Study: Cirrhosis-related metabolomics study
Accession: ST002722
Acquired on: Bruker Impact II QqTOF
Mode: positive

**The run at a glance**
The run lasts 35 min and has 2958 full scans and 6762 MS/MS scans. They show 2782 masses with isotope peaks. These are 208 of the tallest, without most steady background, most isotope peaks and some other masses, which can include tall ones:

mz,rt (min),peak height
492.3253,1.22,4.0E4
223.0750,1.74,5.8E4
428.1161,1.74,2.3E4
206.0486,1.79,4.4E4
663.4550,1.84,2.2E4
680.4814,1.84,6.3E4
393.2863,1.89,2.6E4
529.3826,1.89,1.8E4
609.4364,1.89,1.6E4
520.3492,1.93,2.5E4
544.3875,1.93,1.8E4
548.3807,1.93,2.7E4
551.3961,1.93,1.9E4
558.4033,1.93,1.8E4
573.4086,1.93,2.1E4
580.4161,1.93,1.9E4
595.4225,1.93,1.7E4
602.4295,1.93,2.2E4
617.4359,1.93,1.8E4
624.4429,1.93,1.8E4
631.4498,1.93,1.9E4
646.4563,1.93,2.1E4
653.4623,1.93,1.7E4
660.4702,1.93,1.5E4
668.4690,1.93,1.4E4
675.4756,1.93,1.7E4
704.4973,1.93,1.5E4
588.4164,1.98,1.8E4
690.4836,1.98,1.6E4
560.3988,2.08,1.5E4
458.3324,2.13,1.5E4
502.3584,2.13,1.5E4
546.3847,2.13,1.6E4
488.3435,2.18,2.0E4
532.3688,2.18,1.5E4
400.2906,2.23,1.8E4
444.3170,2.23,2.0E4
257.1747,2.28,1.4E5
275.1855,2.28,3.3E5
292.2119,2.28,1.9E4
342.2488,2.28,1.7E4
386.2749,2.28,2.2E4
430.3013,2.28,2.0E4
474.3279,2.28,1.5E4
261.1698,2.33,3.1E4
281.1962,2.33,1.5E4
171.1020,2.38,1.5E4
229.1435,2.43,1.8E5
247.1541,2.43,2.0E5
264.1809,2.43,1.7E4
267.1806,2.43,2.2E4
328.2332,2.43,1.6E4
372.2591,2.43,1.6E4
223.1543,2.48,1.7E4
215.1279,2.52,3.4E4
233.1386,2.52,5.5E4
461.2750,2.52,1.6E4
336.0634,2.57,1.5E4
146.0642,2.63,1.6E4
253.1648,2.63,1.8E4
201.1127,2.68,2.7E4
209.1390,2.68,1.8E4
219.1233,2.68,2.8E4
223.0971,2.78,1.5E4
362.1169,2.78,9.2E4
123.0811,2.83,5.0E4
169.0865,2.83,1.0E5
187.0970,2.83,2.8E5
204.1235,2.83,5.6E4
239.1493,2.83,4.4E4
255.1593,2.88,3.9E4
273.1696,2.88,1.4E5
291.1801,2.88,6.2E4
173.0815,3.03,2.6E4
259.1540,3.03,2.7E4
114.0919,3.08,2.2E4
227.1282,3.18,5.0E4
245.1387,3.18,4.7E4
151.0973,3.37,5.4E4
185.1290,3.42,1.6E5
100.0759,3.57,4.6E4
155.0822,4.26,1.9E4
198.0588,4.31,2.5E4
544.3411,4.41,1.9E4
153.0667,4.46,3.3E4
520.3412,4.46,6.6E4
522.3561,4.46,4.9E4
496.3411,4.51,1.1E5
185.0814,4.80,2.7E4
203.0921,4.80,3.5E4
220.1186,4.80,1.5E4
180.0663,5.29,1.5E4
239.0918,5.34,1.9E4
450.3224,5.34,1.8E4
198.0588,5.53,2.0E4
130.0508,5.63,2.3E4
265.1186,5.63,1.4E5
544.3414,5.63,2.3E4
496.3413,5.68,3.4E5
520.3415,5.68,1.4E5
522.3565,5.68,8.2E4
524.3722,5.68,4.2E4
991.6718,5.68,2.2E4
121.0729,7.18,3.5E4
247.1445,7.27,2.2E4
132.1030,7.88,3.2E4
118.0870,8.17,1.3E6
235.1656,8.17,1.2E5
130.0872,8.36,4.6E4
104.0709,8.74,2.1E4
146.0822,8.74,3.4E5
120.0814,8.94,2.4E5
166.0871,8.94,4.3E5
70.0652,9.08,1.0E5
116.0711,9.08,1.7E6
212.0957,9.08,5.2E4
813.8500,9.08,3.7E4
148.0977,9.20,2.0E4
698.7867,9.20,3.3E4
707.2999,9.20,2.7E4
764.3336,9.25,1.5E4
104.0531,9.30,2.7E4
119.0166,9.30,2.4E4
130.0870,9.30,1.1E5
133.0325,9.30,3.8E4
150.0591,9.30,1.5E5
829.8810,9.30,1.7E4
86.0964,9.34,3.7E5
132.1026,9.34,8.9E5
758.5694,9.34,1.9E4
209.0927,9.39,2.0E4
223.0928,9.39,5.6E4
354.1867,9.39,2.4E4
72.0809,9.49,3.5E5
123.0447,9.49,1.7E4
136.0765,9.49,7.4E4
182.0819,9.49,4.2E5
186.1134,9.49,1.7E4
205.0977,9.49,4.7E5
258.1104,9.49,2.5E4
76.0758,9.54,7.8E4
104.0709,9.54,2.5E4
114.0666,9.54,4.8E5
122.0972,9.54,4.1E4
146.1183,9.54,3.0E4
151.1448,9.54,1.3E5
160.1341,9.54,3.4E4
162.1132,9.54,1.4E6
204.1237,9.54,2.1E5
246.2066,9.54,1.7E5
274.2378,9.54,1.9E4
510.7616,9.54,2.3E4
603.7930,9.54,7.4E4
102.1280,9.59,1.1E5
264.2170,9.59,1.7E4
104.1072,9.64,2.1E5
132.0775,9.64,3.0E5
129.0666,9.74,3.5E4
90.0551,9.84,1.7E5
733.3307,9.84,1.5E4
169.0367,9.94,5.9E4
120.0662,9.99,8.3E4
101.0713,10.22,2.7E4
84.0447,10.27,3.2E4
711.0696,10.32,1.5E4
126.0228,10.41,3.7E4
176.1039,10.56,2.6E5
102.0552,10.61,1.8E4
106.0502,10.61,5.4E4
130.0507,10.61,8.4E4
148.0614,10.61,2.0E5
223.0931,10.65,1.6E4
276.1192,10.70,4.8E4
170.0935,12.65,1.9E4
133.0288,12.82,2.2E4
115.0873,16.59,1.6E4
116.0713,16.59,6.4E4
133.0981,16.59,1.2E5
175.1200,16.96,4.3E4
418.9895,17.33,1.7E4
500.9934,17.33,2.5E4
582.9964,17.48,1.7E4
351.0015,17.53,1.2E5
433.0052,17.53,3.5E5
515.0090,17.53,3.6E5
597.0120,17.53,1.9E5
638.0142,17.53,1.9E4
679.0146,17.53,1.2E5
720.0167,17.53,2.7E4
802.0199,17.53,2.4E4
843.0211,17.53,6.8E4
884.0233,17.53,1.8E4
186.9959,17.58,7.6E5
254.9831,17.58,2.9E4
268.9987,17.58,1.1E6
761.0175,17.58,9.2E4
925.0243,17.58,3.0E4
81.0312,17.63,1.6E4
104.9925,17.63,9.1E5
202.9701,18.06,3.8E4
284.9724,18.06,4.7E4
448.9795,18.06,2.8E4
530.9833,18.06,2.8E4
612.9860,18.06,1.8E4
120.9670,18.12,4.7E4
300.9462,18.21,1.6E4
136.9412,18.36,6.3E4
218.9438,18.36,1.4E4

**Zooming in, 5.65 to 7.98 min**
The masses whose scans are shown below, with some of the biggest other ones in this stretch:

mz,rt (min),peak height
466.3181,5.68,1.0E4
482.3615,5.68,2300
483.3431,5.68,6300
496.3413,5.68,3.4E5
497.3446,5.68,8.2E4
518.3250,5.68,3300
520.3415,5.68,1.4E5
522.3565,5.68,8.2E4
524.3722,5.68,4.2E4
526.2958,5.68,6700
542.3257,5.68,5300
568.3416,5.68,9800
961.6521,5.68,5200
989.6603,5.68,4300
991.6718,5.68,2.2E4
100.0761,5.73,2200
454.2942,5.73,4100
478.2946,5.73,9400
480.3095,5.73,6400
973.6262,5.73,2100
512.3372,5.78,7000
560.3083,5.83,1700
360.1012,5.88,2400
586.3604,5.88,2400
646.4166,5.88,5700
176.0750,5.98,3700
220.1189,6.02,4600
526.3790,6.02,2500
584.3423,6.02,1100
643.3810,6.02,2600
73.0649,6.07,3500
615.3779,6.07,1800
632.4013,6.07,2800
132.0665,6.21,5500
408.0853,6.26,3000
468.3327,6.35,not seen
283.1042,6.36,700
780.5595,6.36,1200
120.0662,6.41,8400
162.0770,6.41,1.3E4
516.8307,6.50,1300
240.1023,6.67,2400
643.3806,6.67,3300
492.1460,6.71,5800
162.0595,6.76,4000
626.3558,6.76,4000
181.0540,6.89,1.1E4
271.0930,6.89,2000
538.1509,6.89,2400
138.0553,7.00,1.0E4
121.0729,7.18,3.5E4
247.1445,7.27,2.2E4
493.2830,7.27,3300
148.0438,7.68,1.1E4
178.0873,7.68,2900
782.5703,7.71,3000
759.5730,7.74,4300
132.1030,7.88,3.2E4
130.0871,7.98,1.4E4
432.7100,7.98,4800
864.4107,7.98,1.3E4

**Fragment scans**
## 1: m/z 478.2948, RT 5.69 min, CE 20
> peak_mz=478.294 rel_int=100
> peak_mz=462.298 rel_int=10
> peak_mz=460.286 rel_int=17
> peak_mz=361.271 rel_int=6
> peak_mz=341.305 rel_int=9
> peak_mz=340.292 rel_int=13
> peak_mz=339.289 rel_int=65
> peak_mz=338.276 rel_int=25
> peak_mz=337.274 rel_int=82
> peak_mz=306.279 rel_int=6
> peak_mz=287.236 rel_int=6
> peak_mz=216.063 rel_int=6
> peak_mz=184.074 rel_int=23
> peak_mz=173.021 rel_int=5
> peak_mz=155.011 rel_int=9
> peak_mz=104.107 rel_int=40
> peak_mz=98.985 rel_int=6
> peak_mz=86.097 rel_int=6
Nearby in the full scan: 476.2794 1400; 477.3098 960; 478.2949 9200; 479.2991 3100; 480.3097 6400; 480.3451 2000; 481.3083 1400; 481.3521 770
The ion is C23H45NO7P+. Class: Glycerophospholipids.
Peak assignments:
- 478.294 = C23H45NO7P+ (precursor)
- 460.286 = C23H43NO6P+
- 341.305 = C21H41O3+
- 339.289 = C21H39O3+
- 337.274 = C21H37O3+
- 306.279 = C20H36NO+
- 287.236 = C20H31O+
- 216.063 = C5H15NO6P+
- 173.021 = C3H10O6P+
- 155.011 = C3H8O5P+
- 104.107 = C5H14NO+
- 98.985 = H4O4P+
- 86.097 = C5H12N+

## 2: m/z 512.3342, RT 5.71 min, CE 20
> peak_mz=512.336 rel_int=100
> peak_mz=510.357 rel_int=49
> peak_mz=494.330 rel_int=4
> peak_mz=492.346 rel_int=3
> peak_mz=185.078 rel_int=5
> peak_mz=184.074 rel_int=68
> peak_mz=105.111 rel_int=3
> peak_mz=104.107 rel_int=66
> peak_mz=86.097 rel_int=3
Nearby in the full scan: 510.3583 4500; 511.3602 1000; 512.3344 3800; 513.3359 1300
A weak lead: LPC 16:0;O, C24H50NO8P, [M+H]+.
Peak assignments:
- 512.336 = C24H51NO8P+ (precursor)
- 494.330 = C24H49NO7P+
- 184.074 = C5H15NO4P+
- 104.107 = C5H14NO+
- 86.097 = C5H12N+

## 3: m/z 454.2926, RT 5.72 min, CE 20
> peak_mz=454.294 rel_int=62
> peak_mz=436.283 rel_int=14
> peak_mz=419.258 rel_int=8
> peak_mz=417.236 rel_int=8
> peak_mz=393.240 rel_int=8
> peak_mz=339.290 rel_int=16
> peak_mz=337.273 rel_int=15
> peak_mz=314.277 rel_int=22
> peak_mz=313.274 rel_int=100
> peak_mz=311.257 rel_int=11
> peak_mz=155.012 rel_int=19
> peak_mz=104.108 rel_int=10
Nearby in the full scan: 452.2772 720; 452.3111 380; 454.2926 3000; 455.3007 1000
Level 3: LPE 16:0 | C21H44NO7P | [M+H]+.
Peak assignments:
- 454.294 = C21H45NO7P+ (precursor)
- 436.283 = C21H43NO6P+
- 419.258 = C21H40O6P+
- 393.240 = C19H38O6P+
- 313.274 = C19H37O3+
- 311.257 = C19H35O3+

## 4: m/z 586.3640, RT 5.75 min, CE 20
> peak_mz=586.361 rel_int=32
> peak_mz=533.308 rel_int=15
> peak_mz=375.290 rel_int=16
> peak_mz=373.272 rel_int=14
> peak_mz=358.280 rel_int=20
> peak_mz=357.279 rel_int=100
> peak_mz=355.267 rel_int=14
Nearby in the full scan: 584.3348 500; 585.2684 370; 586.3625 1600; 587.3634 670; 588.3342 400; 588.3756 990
Ion C30H52NO10+, likely [M+NH4]+ of C30H48O10; structure open. Class: Steroids and steroid derivatives.
Peak assignments:
- 586.361 = C30H52NO10+ (precursor)
- 533.308 = C30H45O8+
- 375.290 = C24H39O3+
- 373.272 = C24H37O3+
- 358.280 = C23H36NO2+
- 357.279 = C24H37O2+
Candidates for C30H48O10 [M+NH4]+, with the chance of each:
- 0.18 CC(CCC(=O)O)C1CCC2C3C(O)CC4CC(OC5OC(C(=O)O)C(O)C(O)C5O)CCC4(C)C3CCC12C
- 0.14 hyodeoxycholate 6-O-(beta-glucuronate), CC(CCC(=O)O)C1CCC2C3CC(OC4OC(C(=O)O)C(O)C(O)C4O)C4CC(O)CCC4(C)C3CCC12C
- 0.11 chenodeoxycholoyl-24-O-(beta-glucuronate), CC(CCC(=O)OC1OC(C(=O)O)C(O)C(O)C1O)C1CCC2C3C(O)CC4CC(O)CCC4(C)C3CCC12C
- 0.09 deoxycholic acid 3-glucuronide, CC(CCC(=O)O)C1CCC2C3CCC4CC(OC5OC(C(=O)O)C(O)C(O)C5O)CCC4(C)C3CC(O)C12C
- 0.48 not listed

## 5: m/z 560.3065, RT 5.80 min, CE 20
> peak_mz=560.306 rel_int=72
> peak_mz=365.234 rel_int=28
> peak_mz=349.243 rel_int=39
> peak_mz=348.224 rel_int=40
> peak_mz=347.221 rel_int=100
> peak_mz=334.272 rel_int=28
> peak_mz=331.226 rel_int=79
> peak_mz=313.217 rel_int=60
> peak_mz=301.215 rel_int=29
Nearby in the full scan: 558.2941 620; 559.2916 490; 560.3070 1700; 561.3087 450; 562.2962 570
The ion is C27H46NO11+. A better scan would help confirm this.
Peak assignments:
- 560.306 = C27H46NO11+ (precursor)
- 365.234 = C21H33O5+
- 347.221 = C21H31O4+
- 331.226 = C21H31O3+
- 301.215 = C20H29O2+

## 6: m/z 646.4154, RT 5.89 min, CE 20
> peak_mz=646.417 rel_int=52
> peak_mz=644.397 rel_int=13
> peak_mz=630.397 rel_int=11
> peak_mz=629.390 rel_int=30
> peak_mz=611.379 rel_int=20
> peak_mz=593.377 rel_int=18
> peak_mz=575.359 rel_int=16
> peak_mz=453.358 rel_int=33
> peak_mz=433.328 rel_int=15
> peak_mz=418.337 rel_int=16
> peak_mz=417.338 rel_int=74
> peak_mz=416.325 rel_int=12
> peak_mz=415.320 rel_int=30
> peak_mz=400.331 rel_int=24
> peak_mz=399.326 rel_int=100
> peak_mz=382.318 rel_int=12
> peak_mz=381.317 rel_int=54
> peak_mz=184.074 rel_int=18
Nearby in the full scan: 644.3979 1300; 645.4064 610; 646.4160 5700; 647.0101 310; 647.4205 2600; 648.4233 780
Ion C33H60NO11+, likely [M+NH4]+ of C33H56O11; structure open.

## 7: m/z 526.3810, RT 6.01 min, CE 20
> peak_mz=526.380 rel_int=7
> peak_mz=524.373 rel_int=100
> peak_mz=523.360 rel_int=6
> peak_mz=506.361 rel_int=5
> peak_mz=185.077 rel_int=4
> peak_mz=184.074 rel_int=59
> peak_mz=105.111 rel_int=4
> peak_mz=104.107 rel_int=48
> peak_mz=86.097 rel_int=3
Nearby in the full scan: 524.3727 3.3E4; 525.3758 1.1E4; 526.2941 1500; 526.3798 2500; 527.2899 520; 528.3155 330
Ion formula probably C26H55NO7P+. The selected precursor is its M+2 isotope peak.

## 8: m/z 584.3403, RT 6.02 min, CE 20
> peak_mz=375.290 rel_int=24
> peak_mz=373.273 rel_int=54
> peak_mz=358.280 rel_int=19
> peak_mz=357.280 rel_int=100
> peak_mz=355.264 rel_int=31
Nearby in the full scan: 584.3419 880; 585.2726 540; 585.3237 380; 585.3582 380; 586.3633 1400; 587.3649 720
Tentative formulas, best first: C37H46NO5+, score 0.09.

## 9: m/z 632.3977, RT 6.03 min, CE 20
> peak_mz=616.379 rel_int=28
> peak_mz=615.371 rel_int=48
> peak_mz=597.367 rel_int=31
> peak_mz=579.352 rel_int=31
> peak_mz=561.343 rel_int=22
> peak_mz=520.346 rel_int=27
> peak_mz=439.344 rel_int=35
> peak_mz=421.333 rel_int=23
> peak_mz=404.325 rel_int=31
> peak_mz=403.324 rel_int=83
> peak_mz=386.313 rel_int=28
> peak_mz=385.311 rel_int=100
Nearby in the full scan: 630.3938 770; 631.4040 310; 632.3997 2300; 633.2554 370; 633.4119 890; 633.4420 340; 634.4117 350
Ion formula probably C32H58NO11+.
Peak assignments:
- 616.379 = C31H54NO11+
- 615.371 = C32H55O11+
- 597.367 = C32H53O10+
- 579.352 = C32H51O9+
- 561.343 = C32H49O8+
- 520.346 = C26H50NO9+
- 439.344 = C26H47O5+
- 421.333 = C26H45O4+
- 403.324 = C26H43O3+

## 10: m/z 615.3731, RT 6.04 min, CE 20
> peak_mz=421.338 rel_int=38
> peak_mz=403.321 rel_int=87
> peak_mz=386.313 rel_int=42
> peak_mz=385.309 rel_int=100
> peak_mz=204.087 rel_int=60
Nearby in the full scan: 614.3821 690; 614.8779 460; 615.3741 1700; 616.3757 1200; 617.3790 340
Ion C32H55O11+, likely [M+H]+ of C32H54O11; structure open. A better scan would help confirm this.
Peak assignments:
- 421.338 = C26H45O4+
- 403.321 = C26H43O3+
- 385.309 = C26H41O2+

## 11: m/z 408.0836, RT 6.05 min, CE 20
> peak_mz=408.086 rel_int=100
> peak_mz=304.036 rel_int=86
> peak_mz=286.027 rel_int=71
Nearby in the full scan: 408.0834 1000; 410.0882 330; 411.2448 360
Ion C19H19ClNO7+, likely [M+H]+ of C19H18ClNO7; structure open. Class: Benzene and substituted derivatives. A better scan would help confirm this.
Peak assignments:
- 408.086 = C19H19ClNO7+ (precursor)
- 286.027 = C15H9ClNO3+
Candidates for C19H18ClNO7 [M+H]+, with the chance of each:
- 0.44 CCOC(=O)c1c(COCC(=O)O)nc(C)c(C(=O)O)c1-c1ccccc1Cl
- 0.03 CCOC(=O)c1c(C)nc(CO)c(C(=O)OCC(=O)O)c1-c1ccccc1Cl (in silico)
- 0.53 not listed

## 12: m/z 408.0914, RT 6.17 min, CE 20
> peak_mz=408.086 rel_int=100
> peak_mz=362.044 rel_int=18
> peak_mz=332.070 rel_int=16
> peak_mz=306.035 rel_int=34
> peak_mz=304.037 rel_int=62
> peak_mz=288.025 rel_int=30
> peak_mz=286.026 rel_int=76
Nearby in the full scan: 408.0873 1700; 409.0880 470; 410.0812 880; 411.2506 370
Tentative formulas, best first: C17H18N3O7S+, score 0.08.

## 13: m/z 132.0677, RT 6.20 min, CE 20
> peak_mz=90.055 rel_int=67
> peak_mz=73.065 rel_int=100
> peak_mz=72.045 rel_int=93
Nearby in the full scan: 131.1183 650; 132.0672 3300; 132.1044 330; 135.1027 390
Ion C5H10NO3+, likely [M+H]+ of C5H9NO3; structure open. Class: Carboxylic acids and derivatives.
Peak assignments:
- 90.055 = C3H8NO2+
- 73.065 = C4H9O+
- 72.045 = C3H6NO+
Candidates for C5H9NO3 [M+H]+, with the chance of each:
- 0.08 N-Acetyl-beta-alanine, CC(=O)NCCC(=O)O
- 0.04 N-acetylalanine, CC(=O)NC(C)C(=O)O
- 0.88 not listed

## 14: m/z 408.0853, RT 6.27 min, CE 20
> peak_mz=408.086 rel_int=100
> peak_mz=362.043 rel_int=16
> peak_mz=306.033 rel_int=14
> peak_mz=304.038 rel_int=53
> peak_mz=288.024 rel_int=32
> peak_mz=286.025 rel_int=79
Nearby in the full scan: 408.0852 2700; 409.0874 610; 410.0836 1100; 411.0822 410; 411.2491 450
Ion C19H19ClNO7+, likely [M+H]+ of C19H18ClNO7; structure open.
Peak assignments:
- 408.086 = C19H19ClNO7+ (precursor)
- 362.043 = C17H13ClNO6+
- 306.033 = C18H9ClNO2+
- 304.038 = C15H11ClNO4+
Candidates for C19H18ClNO7 [M+H]+, with the chance of each:
- 0.45 CCOC(=O)c1c(COCC(=O)O)nc(C)c(C(=O)O)c1-c1ccccc1Cl
- 0.55 not listed

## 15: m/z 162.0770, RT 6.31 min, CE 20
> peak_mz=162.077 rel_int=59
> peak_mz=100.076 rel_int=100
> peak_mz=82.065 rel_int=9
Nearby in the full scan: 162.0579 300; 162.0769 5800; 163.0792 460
The ion is C6H12NO4+.
Peak assignments:
- 162.077 = C6H12NO4+ (precursor)
- 100.076 = C5H10NO+
- 82.065 = C5H8N+

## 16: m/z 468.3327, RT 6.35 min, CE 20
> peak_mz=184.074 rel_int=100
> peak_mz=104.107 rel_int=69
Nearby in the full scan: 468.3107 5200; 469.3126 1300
Ion formula probably C23H51NO4PS+. A better scan would help confirm this.
Peak assignments:
- 184.074 = C5H15NO4P+
- 104.107 = C5H14NO+
Candidates, with the chance of each:
- 0.11 CCCCCCCCCCCCCCCCSCCOP(=O)([O-])OCC[N+](C)(C)C as [M+H]+
- 0.03 CCCCCCCCCCCCCCCSCCCOP(=O)(O)OCC[N+](C)(C)C as [M+H]+
- 0.86 not listed

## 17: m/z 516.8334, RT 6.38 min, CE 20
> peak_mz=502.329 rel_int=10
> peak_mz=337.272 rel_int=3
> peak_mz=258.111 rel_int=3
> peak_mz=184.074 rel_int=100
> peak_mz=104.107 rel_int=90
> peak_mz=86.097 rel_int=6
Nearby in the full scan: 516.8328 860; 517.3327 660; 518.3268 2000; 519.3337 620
Fragments with one fitting formula: 104.107 C5H14NO+, 86.097 C5H12N+.

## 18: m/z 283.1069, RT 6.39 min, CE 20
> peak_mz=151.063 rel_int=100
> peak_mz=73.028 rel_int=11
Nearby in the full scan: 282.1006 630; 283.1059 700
Ion C11H15N4O5+, likely [M+H]+ of C11H14N4O5; structure open. A better scan would help confirm this.
Peak assignments:
- 151.063 = C6H7N4O+
- 73.028 = C3H5O2+
Candidates for C11H14N4O5 [M+H]+, with the chance of each:
- 0.12 1-Methylinosine, Cn1cnc2c(ncn2C2OC(CO)C(O)C2O)c1=O
- 0.08 6-O-methylinosine, COc1ncnc2c1ncn2C1OC(CO)C(O)C1O
- 0.80 not listed

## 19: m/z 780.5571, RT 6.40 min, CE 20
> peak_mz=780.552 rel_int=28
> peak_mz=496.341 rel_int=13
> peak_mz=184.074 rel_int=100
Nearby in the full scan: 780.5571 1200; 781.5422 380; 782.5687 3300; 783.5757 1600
The ion is C42H80NNaO8P+. This ion alone may not settle the call.
Peak assignments:
- 780.552 = C42H80NNaO8P+ (precursor)
- 496.341 = C24H51NO7P+

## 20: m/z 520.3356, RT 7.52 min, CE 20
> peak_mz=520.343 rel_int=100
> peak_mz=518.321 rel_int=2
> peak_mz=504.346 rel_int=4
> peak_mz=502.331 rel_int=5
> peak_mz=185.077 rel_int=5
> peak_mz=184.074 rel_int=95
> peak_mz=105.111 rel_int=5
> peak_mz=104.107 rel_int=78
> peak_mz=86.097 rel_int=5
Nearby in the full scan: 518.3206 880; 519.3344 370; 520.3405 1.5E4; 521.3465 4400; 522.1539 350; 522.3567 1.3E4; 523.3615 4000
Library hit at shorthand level: LPC 18:2 | C26H50NO7P | [M+H]+.
Peak assignments:
- 520.343 = C26H51NO7P+ (precursor)
- 502.331 = C26H49NO6P+
- 184.074 = C5H15NO4P+
- 104.107 = C5H14NO+
- 86.097 = C5H12N+

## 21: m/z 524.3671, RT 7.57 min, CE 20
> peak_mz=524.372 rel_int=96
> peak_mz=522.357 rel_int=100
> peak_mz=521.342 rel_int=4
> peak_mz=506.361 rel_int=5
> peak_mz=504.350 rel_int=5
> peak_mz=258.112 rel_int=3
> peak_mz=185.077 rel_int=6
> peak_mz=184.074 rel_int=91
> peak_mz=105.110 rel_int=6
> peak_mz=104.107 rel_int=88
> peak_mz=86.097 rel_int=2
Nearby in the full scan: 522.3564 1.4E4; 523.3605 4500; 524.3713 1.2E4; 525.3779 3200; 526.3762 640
The ion is C26H55NO7P+. A better scan would help confirm this.
Peak assignments:
- 524.372 = C26H55NO7P+ (precursor)
- 506.361 = C26H53NO6P+
- 184.074 = C5H15NO4P+
- 104.107 = C5H14NO+

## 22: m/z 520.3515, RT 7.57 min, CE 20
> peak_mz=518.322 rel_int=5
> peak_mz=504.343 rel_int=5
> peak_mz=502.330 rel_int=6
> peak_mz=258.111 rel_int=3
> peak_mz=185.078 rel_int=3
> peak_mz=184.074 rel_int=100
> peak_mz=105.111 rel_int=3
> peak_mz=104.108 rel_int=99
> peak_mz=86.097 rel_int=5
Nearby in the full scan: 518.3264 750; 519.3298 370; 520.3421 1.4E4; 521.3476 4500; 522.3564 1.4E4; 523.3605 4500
Fragments with one fitting formula: 104.108 C5H14NO+, 86.097 C5H12N+.

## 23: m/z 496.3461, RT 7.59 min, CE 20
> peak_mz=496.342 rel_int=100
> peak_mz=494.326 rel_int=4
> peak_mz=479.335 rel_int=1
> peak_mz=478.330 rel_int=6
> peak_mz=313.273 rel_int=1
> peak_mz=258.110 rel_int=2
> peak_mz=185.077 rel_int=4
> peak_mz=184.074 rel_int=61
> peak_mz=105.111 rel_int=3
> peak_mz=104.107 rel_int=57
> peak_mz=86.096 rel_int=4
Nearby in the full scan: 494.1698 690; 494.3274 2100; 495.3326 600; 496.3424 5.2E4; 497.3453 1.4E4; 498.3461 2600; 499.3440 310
The ion is C24H51NO7P+.
Peak assignments:
- 496.342 = C24H51NO7P+ (precursor)
- 478.330 = C24H49NO6P+
- 184.074 = C5H15NO4P+
- 104.107 = C5H14NO+
- 86.096 = C5H12N+

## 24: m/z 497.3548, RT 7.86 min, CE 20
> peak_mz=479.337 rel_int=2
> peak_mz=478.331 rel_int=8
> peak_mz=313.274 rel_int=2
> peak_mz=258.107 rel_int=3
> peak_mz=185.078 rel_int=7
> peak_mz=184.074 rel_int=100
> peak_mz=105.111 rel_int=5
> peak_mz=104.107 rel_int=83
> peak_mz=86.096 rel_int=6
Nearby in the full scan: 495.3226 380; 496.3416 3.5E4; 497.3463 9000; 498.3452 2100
Fragments with one fitting formula: 104.107 C5H14NO+, 86.096 C5H12N+.

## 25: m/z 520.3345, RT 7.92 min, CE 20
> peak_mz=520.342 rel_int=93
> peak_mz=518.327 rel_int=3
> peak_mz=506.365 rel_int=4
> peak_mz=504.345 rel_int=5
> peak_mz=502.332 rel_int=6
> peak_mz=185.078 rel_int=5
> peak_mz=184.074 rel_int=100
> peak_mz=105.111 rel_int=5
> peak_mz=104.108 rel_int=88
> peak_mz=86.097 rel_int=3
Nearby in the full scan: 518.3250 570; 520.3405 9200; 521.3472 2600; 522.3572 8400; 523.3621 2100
Ion C26H51NO7P+, likely [M+H]+ of C26H50NO7P; structure open.
Peak assignments:
- 520.342 = C26H51NO7P+ (precursor)
- 502.332 = C26H49NO6P+
- 104.108 = C5H14NO+

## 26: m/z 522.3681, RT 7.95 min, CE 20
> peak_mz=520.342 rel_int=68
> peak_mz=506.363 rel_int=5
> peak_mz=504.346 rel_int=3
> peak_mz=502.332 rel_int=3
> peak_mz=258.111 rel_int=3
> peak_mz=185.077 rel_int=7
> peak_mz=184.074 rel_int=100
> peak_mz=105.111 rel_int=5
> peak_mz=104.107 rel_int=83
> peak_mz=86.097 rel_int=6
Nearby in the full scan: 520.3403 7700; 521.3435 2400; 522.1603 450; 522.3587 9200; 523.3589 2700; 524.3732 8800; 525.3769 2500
Fragments with one fitting formula: 104.107 C5H14NO+, 86.097 C5H12N+.

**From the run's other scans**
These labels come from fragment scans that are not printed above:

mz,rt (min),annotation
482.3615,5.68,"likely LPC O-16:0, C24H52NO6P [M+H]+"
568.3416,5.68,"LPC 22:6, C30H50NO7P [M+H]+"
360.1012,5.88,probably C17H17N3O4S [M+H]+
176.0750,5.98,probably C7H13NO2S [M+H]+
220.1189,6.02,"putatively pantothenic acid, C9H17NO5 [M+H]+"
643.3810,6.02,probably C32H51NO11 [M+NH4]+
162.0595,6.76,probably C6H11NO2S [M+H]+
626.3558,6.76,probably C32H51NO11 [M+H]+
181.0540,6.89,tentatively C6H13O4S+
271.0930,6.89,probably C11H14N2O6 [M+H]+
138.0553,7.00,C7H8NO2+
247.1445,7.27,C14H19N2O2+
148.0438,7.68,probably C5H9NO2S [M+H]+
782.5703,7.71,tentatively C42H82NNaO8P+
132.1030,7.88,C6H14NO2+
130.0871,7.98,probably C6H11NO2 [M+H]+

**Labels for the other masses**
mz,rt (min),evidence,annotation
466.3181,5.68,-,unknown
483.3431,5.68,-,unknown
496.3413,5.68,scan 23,"C24H51NO7P+, which with 518.3250 and 991.6718 fits [M+H]+ of C24H50NO7P"
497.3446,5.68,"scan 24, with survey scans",probably an isotope peak of 496.3413
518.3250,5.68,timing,probably [M+Na]+ of the molecule that gives 496.3413 (C24H50NO7P)
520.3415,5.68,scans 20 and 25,"putatively LPC 18:2, C26H50NO7P [M+H]+"
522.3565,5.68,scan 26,unknown
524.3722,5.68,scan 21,probably C26H55NO7P+
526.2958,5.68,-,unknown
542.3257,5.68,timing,probably [M+Na]+ of the molecule that gives 520.3415 (putatively LPC 18:2)
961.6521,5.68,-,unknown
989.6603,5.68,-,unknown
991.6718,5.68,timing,probably [2M+H]+ of the molecule that gives 496.3413 (C24H50NO7P)
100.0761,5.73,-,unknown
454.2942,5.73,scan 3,"LPE 16:0, C21H44NO7P [M+H]+"
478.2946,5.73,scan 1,C23H45NO7P+
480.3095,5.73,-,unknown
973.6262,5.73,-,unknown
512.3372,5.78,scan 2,"tentatively LPC 16:0;O, C24H50NO8P [M+H]+"
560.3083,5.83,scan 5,probably C27H46NO11+
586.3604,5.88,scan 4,probably C30H48O10 [M+NH4]+
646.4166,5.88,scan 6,probably C33H56O11 [M+NH4]+
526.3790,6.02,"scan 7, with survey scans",probably an isotope peak of 524.3722
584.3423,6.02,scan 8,unknown
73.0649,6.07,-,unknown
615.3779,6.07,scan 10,probably C32H54O11 [M+H]+
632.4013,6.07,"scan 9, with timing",probably [M+NH4]+ of the molecule that gives 615.3779 (C32H54O11)
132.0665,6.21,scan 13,probably C5H9NO3 [M+H]+
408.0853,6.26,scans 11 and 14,probably C19H18ClNO7 [M+H]+
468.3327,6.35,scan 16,"tentatively C23H51NO4PS+ (not in the survey scan, so doubtful)"
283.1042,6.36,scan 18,probably C11H14N4O5 [M+H]+
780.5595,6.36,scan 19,probably C42H80NNaO8P+
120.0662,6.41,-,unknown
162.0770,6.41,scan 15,C6H12NO4+
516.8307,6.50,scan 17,unknown
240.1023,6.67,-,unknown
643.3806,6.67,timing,probably [M+NH4]+ of the molecule that gives 626.3558 (C32H51NO11)
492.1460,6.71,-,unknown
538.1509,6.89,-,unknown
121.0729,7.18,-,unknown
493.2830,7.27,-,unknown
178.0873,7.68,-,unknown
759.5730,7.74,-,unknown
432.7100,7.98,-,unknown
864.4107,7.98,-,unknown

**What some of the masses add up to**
- At 5.68 min, 2 masses probably come from one molecule, putatively LPC 18:2 (C26H50NO7P): 520.3415 [M+H]+ and 542.3257 [M+Na]+.
- At 5.68 min, 3 masses probably come from one molecule, C24H50NO7P: 496.3413 [M+H]+, 518.3250 [M+Na]+ and 991.6718 [2M+H]+.
- At 6.07 min, 2 masses probably come from one molecule, C32H54O11: 615.3779 [M+H]+ and 632.4013 [M+NH4]+.
- At 6.76 min, 2 masses probably come from one molecule, C32H51NO11: 626.3558 [M+H]+ and 643.3806 [M+NH4]+.